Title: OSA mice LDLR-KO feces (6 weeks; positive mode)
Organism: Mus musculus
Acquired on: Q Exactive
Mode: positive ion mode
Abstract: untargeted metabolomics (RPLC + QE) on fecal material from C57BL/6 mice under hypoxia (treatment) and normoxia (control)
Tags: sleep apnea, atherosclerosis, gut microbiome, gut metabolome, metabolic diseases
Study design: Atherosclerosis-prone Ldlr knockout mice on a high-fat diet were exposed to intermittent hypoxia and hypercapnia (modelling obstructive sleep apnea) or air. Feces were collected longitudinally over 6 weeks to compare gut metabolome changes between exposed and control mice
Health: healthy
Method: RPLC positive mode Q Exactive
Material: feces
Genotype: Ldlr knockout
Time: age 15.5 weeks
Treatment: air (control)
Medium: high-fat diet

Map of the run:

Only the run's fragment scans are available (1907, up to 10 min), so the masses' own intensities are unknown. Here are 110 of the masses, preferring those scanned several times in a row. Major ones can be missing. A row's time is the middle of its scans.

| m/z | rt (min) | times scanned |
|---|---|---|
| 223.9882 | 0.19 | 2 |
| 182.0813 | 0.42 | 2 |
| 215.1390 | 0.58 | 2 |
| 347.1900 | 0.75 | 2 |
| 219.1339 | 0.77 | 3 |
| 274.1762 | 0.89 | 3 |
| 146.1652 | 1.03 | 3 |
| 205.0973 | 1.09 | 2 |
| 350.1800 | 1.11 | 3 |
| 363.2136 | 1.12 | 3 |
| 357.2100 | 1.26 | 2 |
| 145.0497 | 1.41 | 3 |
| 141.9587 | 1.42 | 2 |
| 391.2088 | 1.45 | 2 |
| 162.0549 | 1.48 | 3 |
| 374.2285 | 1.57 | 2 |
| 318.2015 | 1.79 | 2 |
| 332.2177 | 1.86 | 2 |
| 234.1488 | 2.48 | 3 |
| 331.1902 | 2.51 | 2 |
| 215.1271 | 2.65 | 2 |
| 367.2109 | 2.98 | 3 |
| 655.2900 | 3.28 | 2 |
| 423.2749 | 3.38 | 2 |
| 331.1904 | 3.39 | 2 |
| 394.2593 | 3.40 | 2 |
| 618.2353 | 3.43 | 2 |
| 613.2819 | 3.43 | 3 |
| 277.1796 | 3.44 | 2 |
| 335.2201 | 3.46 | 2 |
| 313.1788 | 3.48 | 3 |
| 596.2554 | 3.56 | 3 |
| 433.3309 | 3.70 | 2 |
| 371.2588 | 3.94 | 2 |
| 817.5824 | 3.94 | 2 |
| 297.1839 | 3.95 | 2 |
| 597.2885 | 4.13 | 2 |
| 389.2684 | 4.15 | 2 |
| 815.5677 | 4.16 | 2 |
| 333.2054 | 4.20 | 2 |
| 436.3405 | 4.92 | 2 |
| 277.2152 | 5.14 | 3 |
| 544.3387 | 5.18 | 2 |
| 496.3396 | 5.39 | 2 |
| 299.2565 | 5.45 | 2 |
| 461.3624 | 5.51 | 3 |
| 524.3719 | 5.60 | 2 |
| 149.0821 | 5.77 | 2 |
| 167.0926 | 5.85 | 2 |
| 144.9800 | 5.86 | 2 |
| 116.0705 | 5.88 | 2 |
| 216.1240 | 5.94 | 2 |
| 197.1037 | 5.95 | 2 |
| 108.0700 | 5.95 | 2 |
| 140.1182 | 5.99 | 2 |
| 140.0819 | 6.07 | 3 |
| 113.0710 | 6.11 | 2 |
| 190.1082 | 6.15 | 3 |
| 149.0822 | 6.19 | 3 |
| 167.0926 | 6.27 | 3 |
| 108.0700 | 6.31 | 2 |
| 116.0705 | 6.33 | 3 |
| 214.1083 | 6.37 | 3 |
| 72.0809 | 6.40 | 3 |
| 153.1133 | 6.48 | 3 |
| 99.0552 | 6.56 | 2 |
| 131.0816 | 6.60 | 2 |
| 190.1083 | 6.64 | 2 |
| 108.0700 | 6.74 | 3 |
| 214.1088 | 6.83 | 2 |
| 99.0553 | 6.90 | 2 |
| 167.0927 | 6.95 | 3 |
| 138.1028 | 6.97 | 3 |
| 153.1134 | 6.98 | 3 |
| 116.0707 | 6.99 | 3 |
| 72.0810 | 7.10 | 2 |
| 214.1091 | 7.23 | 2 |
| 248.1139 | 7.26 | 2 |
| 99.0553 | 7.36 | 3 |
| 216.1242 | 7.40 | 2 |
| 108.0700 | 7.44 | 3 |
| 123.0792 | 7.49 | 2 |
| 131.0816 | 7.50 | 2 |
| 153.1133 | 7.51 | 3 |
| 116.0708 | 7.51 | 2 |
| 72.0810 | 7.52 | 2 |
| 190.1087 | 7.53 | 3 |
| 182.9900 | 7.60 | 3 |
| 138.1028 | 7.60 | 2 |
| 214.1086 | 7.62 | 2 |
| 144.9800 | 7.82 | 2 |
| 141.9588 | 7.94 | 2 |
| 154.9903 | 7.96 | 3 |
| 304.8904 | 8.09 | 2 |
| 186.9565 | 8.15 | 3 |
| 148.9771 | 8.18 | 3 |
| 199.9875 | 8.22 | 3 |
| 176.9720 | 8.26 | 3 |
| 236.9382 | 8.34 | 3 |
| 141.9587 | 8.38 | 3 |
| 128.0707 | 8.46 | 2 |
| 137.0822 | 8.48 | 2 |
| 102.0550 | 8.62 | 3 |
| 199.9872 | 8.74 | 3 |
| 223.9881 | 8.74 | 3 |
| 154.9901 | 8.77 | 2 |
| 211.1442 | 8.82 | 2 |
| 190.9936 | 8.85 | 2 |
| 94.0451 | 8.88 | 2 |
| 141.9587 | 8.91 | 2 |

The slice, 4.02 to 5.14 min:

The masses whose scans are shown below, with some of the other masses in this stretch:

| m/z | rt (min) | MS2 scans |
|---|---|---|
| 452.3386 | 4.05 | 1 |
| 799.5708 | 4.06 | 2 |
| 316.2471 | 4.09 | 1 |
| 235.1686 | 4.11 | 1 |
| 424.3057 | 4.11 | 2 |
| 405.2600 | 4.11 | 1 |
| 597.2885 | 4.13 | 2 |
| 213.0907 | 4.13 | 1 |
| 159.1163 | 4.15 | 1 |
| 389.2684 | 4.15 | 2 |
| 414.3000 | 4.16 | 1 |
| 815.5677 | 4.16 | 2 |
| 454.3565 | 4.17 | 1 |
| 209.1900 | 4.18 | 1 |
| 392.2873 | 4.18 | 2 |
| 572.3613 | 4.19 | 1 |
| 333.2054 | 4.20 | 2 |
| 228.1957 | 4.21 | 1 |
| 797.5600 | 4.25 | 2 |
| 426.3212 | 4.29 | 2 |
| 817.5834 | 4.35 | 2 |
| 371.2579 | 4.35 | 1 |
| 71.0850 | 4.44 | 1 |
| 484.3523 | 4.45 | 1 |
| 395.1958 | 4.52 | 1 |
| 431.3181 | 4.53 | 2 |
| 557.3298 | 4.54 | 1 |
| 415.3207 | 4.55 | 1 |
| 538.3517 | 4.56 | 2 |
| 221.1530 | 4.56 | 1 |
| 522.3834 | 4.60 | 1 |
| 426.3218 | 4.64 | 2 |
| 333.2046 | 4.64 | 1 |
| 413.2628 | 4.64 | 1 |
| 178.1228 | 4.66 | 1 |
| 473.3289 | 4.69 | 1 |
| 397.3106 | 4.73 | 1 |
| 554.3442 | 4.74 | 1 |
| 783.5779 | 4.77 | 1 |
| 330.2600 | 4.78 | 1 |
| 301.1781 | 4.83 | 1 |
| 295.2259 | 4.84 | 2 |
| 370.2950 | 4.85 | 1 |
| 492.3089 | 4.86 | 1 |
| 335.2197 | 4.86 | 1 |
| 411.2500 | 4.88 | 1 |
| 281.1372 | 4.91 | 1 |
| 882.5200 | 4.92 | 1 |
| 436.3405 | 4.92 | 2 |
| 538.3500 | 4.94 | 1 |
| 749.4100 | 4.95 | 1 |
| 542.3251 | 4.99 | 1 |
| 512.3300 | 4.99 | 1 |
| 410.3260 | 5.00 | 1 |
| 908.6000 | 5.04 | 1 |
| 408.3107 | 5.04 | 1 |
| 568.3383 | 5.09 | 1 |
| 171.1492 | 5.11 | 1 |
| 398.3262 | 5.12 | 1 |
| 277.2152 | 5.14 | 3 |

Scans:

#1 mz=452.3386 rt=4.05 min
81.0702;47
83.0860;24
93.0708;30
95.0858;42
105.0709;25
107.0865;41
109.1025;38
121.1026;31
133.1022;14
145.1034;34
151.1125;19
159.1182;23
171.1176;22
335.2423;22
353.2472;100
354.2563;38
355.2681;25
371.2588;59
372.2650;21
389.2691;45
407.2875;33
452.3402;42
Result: Tentative composition C26H46NO5+. Confidence 0.56.
Assigned peaks: 81.0702 C6H9+ | 83.0860 C6H11+ | 93.0708 C7H9+ | 95.0858 C7H11+ | 105.0709 C8H9+ | 107.0865 C8H11+ | 133.1022 C10H13+ | 151.1125 C10H15O+ | 171.1176 C13H15+ | 353.2472 C24H33O2+ | 354.2563 C24H34O2+• | 371.2588 C24H35O3+ | 389.2691 C24H37O4+ | 452.3402 C26H46NO5+ (precursor)

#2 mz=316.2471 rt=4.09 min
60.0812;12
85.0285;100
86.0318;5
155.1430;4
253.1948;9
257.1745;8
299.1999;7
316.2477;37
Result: CAR 10:0, C17H33NO4, [M+H]+; acylcarnitine by its class-specific fragments.
Assigned peaks: 60.0812 C3H10N+ | 85.0285 C4H5O2+ | 155.1430 C10H19O+ | 257.1745 C14H25O4+ | 316.2477 C17H34NO4+ (precursor)

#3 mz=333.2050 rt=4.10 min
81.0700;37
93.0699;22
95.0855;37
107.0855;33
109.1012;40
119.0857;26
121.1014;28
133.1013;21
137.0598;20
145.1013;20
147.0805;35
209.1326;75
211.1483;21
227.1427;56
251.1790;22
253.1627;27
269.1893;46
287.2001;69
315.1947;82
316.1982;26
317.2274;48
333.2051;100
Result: The ion is C20H29O4+. Confidence 0.99.
Assigned peaks: 81.0700 C6H9+ | 93.0699 C7H9+ | 95.0855 C7H11+ | 107.0855 C8H11+ | 109.1012 C8H13+ | 119.0857 C9H11+ | 121.1014 C9H13+ | 133.1013 C10H13+ | 137.0598 C8H9O2+ | 145.1013 C11H13+ | 147.0805 C10H11O+ | 211.1483 C16H19+ | 227.1427 C16H19O+ | 251.1790 C19H23+ | 269.1893 C19H25O+ | 287.2001 C19H27O2+ | 315.1947 C20H27O3+ | 333.2051 C20H29O4+ (precursor)

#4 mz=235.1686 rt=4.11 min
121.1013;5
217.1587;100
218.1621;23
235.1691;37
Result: The ion is C15H23O2+. Confidence 1.00.
Assigned peaks: 121.1013 C9H13+ | 217.1587 C15H21O+ | 235.1691 C15H23O2+ (precursor)

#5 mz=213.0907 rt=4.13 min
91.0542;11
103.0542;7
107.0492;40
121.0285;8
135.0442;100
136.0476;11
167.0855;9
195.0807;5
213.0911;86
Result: The ion is C14H13O2+. Confidence 1.00.
Assigned peaks: 91.0542 C7H7+ | 103.0542 C8H7+ | 107.0492 C7H7O+ | 121.0285 C7H5O2+ | 135.0442 C8H7O2+ | 167.0855 C13H11+ | 195.0807 C14H11O+ | 213.0911 C14H13O2+ (precursor)

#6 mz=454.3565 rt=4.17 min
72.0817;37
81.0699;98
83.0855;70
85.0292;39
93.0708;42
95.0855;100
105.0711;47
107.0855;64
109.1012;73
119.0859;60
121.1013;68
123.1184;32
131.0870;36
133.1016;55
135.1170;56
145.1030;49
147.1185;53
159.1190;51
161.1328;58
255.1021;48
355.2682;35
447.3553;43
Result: The ion is C26H48NO5+. Confidence 1.00.
Assigned peaks: 81.0699 C6H9+ | 83.0855 C6H11+ | 85.0292 C4H5O2+ | 93.0708 C7H9+ | 95.0855 C7H11+ | 107.0855 C8H11+ | 109.1012 C8H13+ | 119.0859 C9H11+ | 121.1013 C9H13+ | 133.1016 C10H13+ | 135.1170 C10H15+ | 161.1328 C12H17+

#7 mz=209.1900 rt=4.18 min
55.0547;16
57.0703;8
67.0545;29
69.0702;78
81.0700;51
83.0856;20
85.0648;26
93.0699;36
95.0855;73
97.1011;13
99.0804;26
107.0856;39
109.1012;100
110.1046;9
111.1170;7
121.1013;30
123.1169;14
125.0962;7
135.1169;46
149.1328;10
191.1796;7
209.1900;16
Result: The ion is C14H25O+. Confidence 1.00. Likely class: Fatty Acyls.
Assigned peaks: 55.0547 C4H7+ | 57.0703 C4H9+ | 67.0545 C5H7+ | 69.0702 C5H9+ | 81.0700 C6H9+ | 83.0856 C6H11+ | 85.0648 C5H9O+ | 93.0699 C7H9+ | 95.0855 C7H11+ | 97.1011 C7H13+ | 99.0804 C6H11O+ | 107.0856 C8H11+ | 109.1012 C8H13+ | 111.1170 C8H15+ | 121.1013 C9H13+ | 123.1169 C9H15+ | 125.0962 C8H13O+ | 135.1169 C10H15+ | 149.1328 C11H17+ | 191.1796 C14H23+ | 209.1900 C14H25O+ (precursor)

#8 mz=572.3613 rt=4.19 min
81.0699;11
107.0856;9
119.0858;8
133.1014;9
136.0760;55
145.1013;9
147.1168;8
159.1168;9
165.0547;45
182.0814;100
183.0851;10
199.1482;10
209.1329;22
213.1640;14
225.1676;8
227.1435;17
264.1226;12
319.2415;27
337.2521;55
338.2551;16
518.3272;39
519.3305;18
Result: Ion C33H50NO7+, likely [M+H]+ of C33H49NO7; structure open. Confidence 0.94. Likely class: Steroids and steroid derivatives.
Assigned peaks: 81.0699 C6H9+ | 107.0856 C8H11+ | 119.0858 C9H11+ | 133.1014 C10H13+ | 136.0760 C8H10NO+ | 145.1013 C11H13+ | 147.1168 C11H15+ | 159.1168 C12H15+ | 165.0547 C9H9O3+ | 182.0814 C9H12NO3+ | 199.1482 C15H19+ | 209.1329 C16H17+ | 213.1640 C16H21+ | 227.1435 C16H19O+ | 264.1226 C14H18NO4+ | 319.2415 C24H31+ | 337.2521 C24H33O+ | 518.3272 C33H44NO4+

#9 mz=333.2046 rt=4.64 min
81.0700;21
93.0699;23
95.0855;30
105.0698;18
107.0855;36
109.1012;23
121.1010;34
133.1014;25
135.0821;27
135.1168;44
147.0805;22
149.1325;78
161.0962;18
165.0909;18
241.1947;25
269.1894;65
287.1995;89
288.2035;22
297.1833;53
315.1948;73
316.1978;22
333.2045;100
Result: Ion C20H29O4+, likely [M+H]+ of C20H28O4; structure open. Confidence 0.91.
Ranked candidates for C20H28O4 [M+H]+: pinusolidic acid, C=C1CCC2C(C)(C(=O)O)CCCC2(C)C1CCC1=CCOC1=O: 0.27 | CC1CCC2C3(C)CCCC2(OC3=O)C1(C)CCC1=CC(=O)OC1: 0.07 | something else: 0.66
Assigned peaks: 81.0700 C6H9+ | 93.0699 C7H9+ | 95.0855 C7H11+ | 105.0698 C8H9+ | 107.0855 C8H11+ | 109.1012 C8H13+ | 121.1010 C9H13+ | 133.1014 C10H13+ | 135.1168 C10H15+ | 147.0805 C10H11O+ | 149.1325 C11H17+ | 161.0962 C11H13O+ | 165.0909 C10H13O2+ | 241.1947 C18H25+ | 269.1894 C19H25O+ | 287.1995 C19H27O2+ | 297.1833 C20H25O2+ | 315.1948 C20H27O3+ | 333.2045 C20H29O4+ (precursor)

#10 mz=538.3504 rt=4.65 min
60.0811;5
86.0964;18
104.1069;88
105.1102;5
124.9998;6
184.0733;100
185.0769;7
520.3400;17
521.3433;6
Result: Lipid LPC 18:1;O (C26H52NO8P, [M+H]+); chains and positions are not fixed. Confidence 0.91.
Assigned peaks: 60.0811 C3H10N+ | 86.0964 C5H12N+ | 104.1069 C5H14NO+ | 124.9998 C2H6O4P+ | 184.0733 C5H15NO4P+ | 520.3400 C26H51NO7P+

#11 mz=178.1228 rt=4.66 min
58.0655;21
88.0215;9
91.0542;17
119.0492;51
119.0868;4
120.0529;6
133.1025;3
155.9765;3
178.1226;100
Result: The ion is C11H16NO+. Confidence 1.00.
Ranked candidates for C11H16NO [M]+: (3-formylphenyl)methyl-trimethylazanium, C[N+](C)(C)Cc1cccc(C=O)c1: 0.23 | (2-formylphenyl)methyl-trimethylazanium, C[N+](C)(C)Cc1ccccc1C=O: 0.23 | trimethyl(phenacyl)azanium, C[N+](C)(C)CC(=O)c1ccccc1: 0.16 | (4-formylphenyl)methyl-trimethylazanium, C[N+](C)(C)Cc1ccc(C=O)cc1: 0.04 | something else: 0.34
Assigned peaks: 58.0655 C3H8N+ | 91.0542 C7H7+ | 119.0492 C8H7O+ | 178.1226 C11H16NO+ (precursor)

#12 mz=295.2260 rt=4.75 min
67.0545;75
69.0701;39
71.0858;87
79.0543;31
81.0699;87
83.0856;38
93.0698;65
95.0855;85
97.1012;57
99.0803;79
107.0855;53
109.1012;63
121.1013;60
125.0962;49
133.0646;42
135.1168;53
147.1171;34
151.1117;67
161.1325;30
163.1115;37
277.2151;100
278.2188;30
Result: The ion is C18H31O3+. Confidence 1.00.
Assigned peaks: 67.0545 C5H7+ | 69.0701 C5H9+ | 71.0858 C5H11+ | 79.0543 C6H7+ | 81.0699 C6H9+ | 83.0856 C6H11+ | 93.0698 C7H9+ | 95.0855 C7H11+ | 97.1012 C7H13+ | 99.0803 C6H11O+ | 107.0855 C8H11+ | 109.1012 C8H13+ | 121.1013 C9H13+ | 125.0962 C8H13O+ | 133.0646 C9H9O+ | 135.1168 C10H15+ | 147.1171 C11H15+ | 151.1117 C10H15O+ | 161.1325 C12H17+ | 163.1115 C11H15O+ | 277.2151 C18H29O2+

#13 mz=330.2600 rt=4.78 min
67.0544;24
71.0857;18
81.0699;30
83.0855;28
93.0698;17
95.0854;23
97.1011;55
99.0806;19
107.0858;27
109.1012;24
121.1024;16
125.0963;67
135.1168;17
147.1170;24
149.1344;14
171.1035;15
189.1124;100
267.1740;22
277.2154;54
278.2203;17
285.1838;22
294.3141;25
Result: Fragments with one fitting formula: 109.1012 C8H13+, 107.0858 C8H11+, 97.1011 C7H13+, 95.0854 C7H11+, 93.0698 C7H9+, 83.0855 C6H11+, 81.0699 C6H9+, 71.0857 C5H11+, 67.0544 C5H7+. No confident formula. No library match.

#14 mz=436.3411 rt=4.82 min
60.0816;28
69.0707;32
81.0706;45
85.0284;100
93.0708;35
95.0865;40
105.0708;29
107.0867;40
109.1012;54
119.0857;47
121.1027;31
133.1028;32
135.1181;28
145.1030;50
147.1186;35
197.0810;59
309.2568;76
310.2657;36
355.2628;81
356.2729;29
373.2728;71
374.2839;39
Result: The ion is C26H46NO4+. Confidence 0.93. Likely class: Steroids and steroid derivatives.
Assigned peaks: 69.0707 C5H9+ | 81.0706 C6H9+ | 85.0284 C4H5O2+ | 93.0708 C7H9+ | 95.0865 C7H11+ | 105.0708 C8H9+ | 109.1012 C8H13+ | 119.0857 C9H11+ | 197.0810 C10H13O4+ | 309.2568 C23H33+ | 310.2657 C23H34+• | 355.2628 C24H35O2+ | 356.2729 C24H36O2+• | 373.2728 C24H37O3+ | 374.2839 C24H38O3+•

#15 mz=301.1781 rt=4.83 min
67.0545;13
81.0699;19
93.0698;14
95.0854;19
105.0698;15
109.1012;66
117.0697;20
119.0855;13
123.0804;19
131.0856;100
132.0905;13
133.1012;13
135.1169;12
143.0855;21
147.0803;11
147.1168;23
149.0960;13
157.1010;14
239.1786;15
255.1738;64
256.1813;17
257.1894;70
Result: Losses from the precursor: CO2 to 257.1894, CH2O2 to 255.1738. Candidate ion formulas, none certain: C19H25O3+ 0.67. If C19H25O3+: assigned product ions: 257.1894 C18H25O+, 255.1738 C18H23O+, 239.1786 C18H23+, 157.1010 C12H13+, 149.0960 C10H13O+, 147.1168 C11H15+, 147.0803 C10H11O+, 143.0855 C11H11+, 135.1169 C10H15+, 133.1012 C10H13+, 131.0856 C10H11+, 123.0804 C8H11O+, 119.0855 C9H11+, 117.0697 C9H9+, 109.1012 C8H13+, 105.0698 C8H9+, 95.0854 C7H11+, 93.0698 C7H9+, 81.0699 C6H9+, 67.0545 C5H7+. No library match. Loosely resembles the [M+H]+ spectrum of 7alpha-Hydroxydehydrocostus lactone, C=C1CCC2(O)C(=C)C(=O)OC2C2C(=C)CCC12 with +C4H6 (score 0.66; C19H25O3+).

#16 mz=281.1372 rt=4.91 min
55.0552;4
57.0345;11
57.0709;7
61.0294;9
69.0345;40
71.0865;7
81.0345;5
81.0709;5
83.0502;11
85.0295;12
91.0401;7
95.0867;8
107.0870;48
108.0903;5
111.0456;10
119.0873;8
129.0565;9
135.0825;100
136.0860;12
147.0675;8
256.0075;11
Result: The ion is C15H21O5+. A better scan would help confirm this. Some main peaks are unassigned, so the spectrum may be mixed.

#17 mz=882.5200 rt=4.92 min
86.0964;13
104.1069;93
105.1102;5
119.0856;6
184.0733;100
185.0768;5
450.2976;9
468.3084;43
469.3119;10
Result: Fragments with one fitting formula: 119.0856 C9H11+, 104.1069 C5H14NO+, 86.0964 C5H12N+. Possible markers: 104.1069 (choline). No confident formula. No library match.

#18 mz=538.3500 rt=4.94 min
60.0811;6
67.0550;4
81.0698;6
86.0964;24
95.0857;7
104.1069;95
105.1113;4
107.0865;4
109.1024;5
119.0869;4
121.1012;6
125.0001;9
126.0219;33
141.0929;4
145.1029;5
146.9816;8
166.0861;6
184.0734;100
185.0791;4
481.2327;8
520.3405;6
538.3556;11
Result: Likely the lipid LPC 18:1;O (C26H52NO8P, [M+H]+). Confidence 0.86.
Assigned peaks: 60.0811 C3H10N+ | 67.0550 C5H7+ | 81.0698 C6H9+ | 86.0964 C5H12N+ | 95.0857 C7H11+ | 104.1069 C5H14NO+ | 107.0865 C8H11+ | 121.1012 C9H13+ | 125.0001 C2H6O4P+ | 166.0861 C9H12NO2+ | 184.0734 C5H15NO4P+ | 520.3405 C26H51NO7P+ | 538.3556 C26H53NO8P+ (precursor)

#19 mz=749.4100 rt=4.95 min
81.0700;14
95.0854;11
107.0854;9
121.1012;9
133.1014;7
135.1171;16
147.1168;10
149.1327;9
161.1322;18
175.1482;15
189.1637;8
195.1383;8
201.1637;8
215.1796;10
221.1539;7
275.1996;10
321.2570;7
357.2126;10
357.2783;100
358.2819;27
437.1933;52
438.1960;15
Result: Tentative composition C40H61O13+. Confidence 0.63.
Assigned peaks: 81.0700 C6H9+ | 95.0854 C7H11+ | 107.0854 C8H11+ | 121.1012 C9H13+ | 133.1014 C10H13+ | 135.1171 C10H15+ | 147.1168 C11H15+ | 149.1327 C11H17+ | 161.1322 C12H17+ | 175.1482 C13H19+ | 189.1637 C14H21+ | 195.1383 C12H19O2+ | 201.1637 C15H21+ | 215.1796 C16H23+ | 221.1539 C14H21O2+ | 275.1996 C18H27O2+ | 321.2570 C24H33+ | 357.2126 C15H33O9+ | 357.2783 C24H37O2+

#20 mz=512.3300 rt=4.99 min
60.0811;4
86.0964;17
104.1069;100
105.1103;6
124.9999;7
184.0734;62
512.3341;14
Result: Fragments with one fitting formula: 104.1069 C5H14NO+, 86.0964 C5H12N+. Possible markers: 104.1069 (choline). No confident formula. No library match.

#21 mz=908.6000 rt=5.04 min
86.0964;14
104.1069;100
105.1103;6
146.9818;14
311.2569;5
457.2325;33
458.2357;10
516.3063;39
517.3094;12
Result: Fragments with one fitting formula: 104.1069 C5H14NO+, 86.0964 C5H12N+. Possible markers: 104.1069 (choline). No confident formula. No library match.

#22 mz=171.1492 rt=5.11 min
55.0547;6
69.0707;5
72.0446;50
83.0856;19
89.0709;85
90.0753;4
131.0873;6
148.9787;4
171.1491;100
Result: Ion C9H19N2O+, likely [M+H]+ of C9H18N2O; structure open. Confidence 0.90.
Ranked candidates for C9H18N2O [M+H]+: 3-Cyclohexyl-1,1-dimethylurea, CN(C)C(=O)NC1CCCCC1: 0.48 | something else: 0.52
Assigned peaks: 55.0547 C4H7+ | 69.0707 C5H9+ | 72.0446 C3H6NO+ | 83.0856 C6H11+ | 89.0709 C3H9N2O+ | 171.1491 C9H19N2O+ (precursor)

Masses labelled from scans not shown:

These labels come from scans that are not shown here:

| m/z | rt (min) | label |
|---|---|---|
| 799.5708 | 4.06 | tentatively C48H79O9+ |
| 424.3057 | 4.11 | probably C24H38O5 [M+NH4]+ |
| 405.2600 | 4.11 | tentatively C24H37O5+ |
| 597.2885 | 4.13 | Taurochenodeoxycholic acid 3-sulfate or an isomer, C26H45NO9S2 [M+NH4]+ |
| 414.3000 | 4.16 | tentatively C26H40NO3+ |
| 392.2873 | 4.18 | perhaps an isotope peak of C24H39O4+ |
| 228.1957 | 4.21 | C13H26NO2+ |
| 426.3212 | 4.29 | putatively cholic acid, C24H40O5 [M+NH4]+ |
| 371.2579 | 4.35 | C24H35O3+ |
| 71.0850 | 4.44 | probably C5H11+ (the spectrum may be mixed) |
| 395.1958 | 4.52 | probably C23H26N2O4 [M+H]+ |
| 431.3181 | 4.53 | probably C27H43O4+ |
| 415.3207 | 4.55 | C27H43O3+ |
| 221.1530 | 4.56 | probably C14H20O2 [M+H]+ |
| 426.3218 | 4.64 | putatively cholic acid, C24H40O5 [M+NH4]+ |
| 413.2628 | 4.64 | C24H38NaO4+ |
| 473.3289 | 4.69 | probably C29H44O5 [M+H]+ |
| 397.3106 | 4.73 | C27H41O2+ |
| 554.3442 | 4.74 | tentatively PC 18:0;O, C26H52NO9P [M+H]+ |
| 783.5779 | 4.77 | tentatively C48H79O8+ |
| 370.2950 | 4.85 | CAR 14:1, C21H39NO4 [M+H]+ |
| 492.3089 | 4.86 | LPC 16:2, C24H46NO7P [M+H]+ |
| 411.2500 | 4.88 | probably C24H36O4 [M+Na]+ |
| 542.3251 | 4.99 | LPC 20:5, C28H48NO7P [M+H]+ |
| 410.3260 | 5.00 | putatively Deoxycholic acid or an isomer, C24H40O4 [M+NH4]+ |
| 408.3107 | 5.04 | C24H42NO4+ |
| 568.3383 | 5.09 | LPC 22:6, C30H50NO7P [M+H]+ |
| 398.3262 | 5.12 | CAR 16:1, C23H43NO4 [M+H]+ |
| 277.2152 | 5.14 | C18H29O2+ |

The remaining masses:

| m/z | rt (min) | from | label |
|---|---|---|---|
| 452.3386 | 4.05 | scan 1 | tentatively C26H46NO5+ |
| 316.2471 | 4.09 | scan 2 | CAR 10:0, C17H33NO4 [M+H]+ |
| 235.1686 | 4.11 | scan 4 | C15H23O2+ |
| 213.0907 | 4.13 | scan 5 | C14H13O2+ |
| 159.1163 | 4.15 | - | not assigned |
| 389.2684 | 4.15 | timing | probably [M+H-H2O]+ of the molecule that gives 424.3057 (C24H38O5) |
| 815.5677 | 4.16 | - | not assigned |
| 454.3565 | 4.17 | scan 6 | C26H48NO5+ |
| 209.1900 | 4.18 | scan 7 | C14H25O+ |
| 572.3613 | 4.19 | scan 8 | probably C33H49NO7 [M+H]+ |
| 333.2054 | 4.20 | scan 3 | C20H29O4+ |
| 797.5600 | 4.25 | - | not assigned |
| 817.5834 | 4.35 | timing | probably [2M+H]+ of the molecule that gives 426.3212 (putatively cholic acid) |
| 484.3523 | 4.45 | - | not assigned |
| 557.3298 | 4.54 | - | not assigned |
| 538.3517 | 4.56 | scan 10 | LPC 18:1;O, C26H52NO8P [M+H]+ |
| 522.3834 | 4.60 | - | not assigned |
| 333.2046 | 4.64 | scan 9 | probably C20H28O4 [M+H]+ |
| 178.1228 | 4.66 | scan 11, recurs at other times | C11H16NO+ (perhaps background, or a peak's tail) |
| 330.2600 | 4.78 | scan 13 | not assigned |
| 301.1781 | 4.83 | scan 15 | not assigned |
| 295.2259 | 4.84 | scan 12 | C18H31O3+ |
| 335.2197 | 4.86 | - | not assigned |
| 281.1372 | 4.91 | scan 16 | probably C15H21O5+ (the spectrum may be mixed) |
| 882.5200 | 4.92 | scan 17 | not assigned |
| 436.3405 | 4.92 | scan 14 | C26H46NO4+ |
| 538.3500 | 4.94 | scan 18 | likely LPC 18:1;O, C26H52NO8P [M+H]+ |
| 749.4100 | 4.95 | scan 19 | tentatively C40H61O13+ |
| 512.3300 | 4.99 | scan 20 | not assigned |
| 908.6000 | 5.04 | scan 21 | not assigned |
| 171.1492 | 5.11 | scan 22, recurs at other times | probably C9H18N2O [M+H]+ (perhaps background, or a peak's tail) |

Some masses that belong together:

- At 4.11 min, 2 masses probably come from one molecule, C24H38O5: 424.3057 [M+NH4]+ and 389.2684 [M+H-H2O]+.
- At 4.29 min, 2 masses probably come from one molecule, putatively cholic acid (C24H40O5): 426.3212 [M+NH4]+ and 817.5834 [2M+H]+.